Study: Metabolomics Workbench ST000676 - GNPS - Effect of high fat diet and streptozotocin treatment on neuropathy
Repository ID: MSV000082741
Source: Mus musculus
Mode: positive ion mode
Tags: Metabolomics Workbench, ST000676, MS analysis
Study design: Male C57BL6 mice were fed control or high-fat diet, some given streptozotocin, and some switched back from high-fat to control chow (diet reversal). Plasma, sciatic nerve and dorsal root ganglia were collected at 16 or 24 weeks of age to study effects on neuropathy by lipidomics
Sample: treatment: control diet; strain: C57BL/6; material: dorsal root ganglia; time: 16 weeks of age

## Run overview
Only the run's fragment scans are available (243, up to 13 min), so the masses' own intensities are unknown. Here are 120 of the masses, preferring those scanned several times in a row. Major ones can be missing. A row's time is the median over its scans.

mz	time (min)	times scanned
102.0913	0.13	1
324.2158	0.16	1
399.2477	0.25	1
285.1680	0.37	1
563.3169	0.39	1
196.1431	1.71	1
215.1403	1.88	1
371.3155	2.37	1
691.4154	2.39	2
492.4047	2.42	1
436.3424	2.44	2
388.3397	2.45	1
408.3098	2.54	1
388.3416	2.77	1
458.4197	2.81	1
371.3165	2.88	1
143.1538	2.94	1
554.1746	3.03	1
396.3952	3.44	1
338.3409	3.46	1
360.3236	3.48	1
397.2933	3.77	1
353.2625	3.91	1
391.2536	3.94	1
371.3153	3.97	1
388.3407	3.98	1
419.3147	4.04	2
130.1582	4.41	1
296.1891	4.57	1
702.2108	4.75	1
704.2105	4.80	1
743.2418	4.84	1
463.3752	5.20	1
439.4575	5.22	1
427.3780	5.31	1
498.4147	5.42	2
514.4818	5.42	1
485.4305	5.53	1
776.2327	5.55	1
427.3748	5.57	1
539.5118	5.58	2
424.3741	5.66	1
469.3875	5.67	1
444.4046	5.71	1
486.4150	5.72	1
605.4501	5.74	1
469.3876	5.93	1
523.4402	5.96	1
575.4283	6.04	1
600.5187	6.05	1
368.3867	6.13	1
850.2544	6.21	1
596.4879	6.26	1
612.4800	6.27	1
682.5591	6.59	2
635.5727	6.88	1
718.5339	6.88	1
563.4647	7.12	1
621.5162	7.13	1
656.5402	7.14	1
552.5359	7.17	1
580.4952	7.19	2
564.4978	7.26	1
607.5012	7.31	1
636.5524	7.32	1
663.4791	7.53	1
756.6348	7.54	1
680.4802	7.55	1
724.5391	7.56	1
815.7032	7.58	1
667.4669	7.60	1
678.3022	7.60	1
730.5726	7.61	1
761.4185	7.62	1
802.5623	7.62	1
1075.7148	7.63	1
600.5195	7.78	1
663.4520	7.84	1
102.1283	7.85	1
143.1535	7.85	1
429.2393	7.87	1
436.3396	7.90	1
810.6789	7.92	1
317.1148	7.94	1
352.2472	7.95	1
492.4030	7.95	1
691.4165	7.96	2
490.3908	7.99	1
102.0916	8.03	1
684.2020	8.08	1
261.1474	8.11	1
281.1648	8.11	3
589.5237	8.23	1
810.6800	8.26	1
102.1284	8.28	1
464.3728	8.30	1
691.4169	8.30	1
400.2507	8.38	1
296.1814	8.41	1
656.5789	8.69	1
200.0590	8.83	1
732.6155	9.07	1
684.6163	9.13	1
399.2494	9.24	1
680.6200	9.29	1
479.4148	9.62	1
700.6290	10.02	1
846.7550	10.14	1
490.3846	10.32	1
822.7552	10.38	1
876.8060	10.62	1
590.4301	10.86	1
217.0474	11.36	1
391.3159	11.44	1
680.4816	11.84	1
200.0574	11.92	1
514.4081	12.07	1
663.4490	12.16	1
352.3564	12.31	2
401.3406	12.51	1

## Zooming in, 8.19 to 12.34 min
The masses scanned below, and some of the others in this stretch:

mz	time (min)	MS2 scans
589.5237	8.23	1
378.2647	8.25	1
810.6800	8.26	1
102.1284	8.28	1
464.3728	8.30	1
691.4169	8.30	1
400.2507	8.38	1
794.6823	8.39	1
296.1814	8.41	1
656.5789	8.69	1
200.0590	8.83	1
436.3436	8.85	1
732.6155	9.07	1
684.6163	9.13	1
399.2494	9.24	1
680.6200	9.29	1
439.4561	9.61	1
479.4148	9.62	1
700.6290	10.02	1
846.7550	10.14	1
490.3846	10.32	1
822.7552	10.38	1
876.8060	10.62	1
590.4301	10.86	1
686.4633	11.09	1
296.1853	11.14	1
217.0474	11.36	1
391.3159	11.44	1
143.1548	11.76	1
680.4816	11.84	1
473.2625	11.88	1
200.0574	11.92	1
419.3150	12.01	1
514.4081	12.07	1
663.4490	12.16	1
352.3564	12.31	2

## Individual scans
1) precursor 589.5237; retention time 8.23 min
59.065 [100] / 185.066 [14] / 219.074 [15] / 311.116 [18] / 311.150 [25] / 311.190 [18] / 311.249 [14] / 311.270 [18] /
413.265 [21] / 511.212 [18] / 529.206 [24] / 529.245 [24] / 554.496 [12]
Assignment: Ion formula probably C37H69N2O3+. Another ion of the same compound would help confirm this.

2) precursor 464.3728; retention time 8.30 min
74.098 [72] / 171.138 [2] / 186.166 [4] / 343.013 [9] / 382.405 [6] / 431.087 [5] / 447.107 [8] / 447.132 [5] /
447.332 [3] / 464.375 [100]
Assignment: Ion formula probably C28H50NO4+. Class: Steroids and steroid derivatives.
Assigned peaks: 74.098 = C4H12N+ | 464.375 = C28H50NO4+ precursor

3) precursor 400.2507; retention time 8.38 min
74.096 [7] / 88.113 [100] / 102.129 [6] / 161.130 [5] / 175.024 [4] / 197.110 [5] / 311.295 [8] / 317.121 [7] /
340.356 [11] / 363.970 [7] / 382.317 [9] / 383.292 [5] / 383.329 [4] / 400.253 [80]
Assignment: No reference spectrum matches. Formula: undetermined. By mass alone: 102.129 C6H16N+, 88.113 C5H14N+, 74.096 C4H12N+.

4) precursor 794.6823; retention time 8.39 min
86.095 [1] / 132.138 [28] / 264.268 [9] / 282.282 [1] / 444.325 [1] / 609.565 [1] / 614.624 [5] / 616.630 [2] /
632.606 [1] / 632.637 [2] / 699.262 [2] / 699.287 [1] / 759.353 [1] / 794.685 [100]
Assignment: C48H92NO7+; most likely C48H93NO8 as [M+H-H2O]+. No structure assigned.
Assigned peaks: 86.095 = C5H12N+ | 132.138 = C7H18NO+ | 264.268 = C18H34N+ | 614.624 = C42H80NO+ | 632.637 = C42H82NO2+ | 794.685 = C48H92NO7+ precursor

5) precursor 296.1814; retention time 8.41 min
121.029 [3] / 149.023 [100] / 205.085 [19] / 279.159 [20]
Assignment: [M+NH4]+ of C16H22O4; probably Dibutyl phthalate, CCCCOC(=O)c1ccccc1C(=O)OCCCC or a near isomer. Class: Benzene and substituted derivatives.
Structure candidates for C16H22O4 [M+NH4]+, most likely first: Dibutyl phthalate, CCCCOC(=O)c1ccccc1C(=O)OCCCC, p=45% | Diisobutyl phthalate, CC(C)COC(=O)c1ccccc1C(=O)OCC(C)C, p=3% | not listed, p=52%
Assigned peaks: 149.023 = C8H5O3+ | 279.159 = C16H23O4+ (NH3 lost)

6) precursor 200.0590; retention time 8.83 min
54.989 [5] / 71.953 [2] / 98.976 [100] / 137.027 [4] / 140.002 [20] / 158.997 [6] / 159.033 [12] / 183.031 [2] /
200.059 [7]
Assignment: Reads as calcium adduct ion (CaC7H14NO3+).

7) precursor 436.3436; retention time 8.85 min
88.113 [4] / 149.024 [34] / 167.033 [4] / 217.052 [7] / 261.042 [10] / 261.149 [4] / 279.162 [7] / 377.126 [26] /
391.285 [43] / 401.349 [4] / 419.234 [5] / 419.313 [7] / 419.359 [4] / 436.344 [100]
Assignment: C26H46NO4+; most likely C26H42O4 as [M+NH4]+. No structure assigned. Class: Benzene and substituted derivatives. This scan alone may not settle the call.
Assigned peaks: 149.024 = C8H5O3+ | 167.033 = C8H7O4+ | 279.162 = C16H23O4+ | 391.285 = C24H39O4+ (C2H7N lost) | 419.313 = C26H43O4+ (NH3 lost) | 436.344 = C26H46NO4+ precursor

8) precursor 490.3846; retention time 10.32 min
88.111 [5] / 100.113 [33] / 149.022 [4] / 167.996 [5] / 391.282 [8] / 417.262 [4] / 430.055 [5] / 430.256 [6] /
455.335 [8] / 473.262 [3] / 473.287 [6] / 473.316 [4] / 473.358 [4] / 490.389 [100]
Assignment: Ion formula probably C30H52NO4+. This spectrum alone may not be enough to confirm it.
Assigned peaks: 88.111 = C5H14N+ | 100.113 = C6H14N+ | 149.022 = C8H5O3+ | 391.282 = C24H39O4+ (C6H13N lost) | 473.358 = C30H49O4+ (NH3 lost) | 490.389 = C30H52NO4+ precursor

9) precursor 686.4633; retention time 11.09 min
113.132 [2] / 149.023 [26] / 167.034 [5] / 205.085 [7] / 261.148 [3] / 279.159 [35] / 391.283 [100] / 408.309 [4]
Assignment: Ion formula probably C40H64NO8+. Another ion of the same compound would help confirm this.
Assigned peaks: 149.023 = C8H5O3+ | 167.034 = C8H7O4+ | 205.085 = C12H13O3+ | 279.159 = C16H23O4+ | 391.283 = C24H39O4+

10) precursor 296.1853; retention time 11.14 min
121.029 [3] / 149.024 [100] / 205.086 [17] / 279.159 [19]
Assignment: [M+NH4]+ of C16H22O4; probably Dibutyl phthalate, CCCCOC(=O)c1ccccc1C(=O)OCCCC or a near isomer. Class: Benzene and substituted derivatives.
Structure candidates for C16H22O4 [M+NH4]+, most likely first: Dibutyl phthalate, CCCCOC(=O)c1ccccc1C(=O)OCCCC, p=45% | Diisobutyl phthalate, CC(C)COC(=O)c1ccccc1C(=O)OCC(C)C, p=3% | not listed, p=52%
Assigned peaks: 149.024 = C8H5O3+ | 279.159 = C16H23O4+ (NH3 lost)

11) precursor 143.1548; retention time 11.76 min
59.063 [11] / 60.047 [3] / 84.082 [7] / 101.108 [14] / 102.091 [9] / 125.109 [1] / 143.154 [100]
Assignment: C8H19N2+; most likely C8H18N2 as [M+H]+. No structure assigned.

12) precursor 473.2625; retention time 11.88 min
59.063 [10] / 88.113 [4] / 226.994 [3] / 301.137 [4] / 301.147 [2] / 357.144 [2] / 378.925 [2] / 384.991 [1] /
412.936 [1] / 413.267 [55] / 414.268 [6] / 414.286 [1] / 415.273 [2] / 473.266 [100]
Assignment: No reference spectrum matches. Candidate ion formulas, none certain: C30H37N2OS+, score 0.10. By mass alone: 88.113 C5H14N+.

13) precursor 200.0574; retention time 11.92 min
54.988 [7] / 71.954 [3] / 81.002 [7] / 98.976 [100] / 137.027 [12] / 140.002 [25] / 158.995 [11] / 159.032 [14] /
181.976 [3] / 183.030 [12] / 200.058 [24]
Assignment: Reads as calcium adduct ion (CaC7H14NO3+).

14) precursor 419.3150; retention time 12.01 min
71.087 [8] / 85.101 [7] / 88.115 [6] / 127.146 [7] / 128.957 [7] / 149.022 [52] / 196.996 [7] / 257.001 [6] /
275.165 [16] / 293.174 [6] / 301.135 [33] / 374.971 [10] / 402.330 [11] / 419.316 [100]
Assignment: C26H43O4+; most likely C26H42O4 as [M+H]+. No structure assigned.

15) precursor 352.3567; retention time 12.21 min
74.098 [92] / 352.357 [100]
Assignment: Ion formula probably C23H46NO+. Class: Fatty Acyls.
Assigned peaks: 74.098 = C4H12N+ | 352.357 = C23H46NO+ precursor

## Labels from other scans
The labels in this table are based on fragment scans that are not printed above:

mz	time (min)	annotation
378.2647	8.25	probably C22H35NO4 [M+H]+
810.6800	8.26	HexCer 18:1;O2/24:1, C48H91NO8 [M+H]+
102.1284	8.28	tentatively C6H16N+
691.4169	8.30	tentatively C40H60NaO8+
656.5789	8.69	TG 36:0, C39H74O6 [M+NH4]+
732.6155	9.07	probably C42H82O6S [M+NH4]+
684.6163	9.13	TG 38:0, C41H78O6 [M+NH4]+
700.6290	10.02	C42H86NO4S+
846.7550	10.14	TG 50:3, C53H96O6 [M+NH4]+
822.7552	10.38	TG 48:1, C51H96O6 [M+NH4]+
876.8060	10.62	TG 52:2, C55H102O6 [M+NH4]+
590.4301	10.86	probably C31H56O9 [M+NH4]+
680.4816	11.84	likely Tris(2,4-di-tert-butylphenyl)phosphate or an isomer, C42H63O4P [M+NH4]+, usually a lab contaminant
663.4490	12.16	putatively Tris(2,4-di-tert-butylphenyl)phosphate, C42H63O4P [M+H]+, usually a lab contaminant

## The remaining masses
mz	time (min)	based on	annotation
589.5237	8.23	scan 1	tentatively C37H69N2O3+
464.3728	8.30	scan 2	tentatively C28H50NO4+
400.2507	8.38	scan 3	no label
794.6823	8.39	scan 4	probably C48H93NO8 [M+H-H2O]+
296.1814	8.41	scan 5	likely Dibutyl phthalate or an isomer, C16H22O4 [M+NH4]+, usually a lab contaminant
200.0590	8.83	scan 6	probably a calcium adduct ion
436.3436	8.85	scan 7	probably C26H42O4 [M+NH4]+
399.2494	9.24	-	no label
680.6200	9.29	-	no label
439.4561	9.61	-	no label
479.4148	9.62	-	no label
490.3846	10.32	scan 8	tentatively C30H52NO4+
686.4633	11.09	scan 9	tentatively C40H64NO8+
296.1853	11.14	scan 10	likely Dibutyl phthalate or an isomer, C16H22O4 [M+NH4]+, usually a lab contaminant
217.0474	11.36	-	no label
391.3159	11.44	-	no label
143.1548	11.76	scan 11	probably C8H18N2 [M+H]+
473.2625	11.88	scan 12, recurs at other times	no label (perhaps background, or a peak's tail)
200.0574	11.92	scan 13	probably a calcium adduct ion
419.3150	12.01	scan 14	probably C26H42O4 [M+H]+
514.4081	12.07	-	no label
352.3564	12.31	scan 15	tentatively C23H46NO+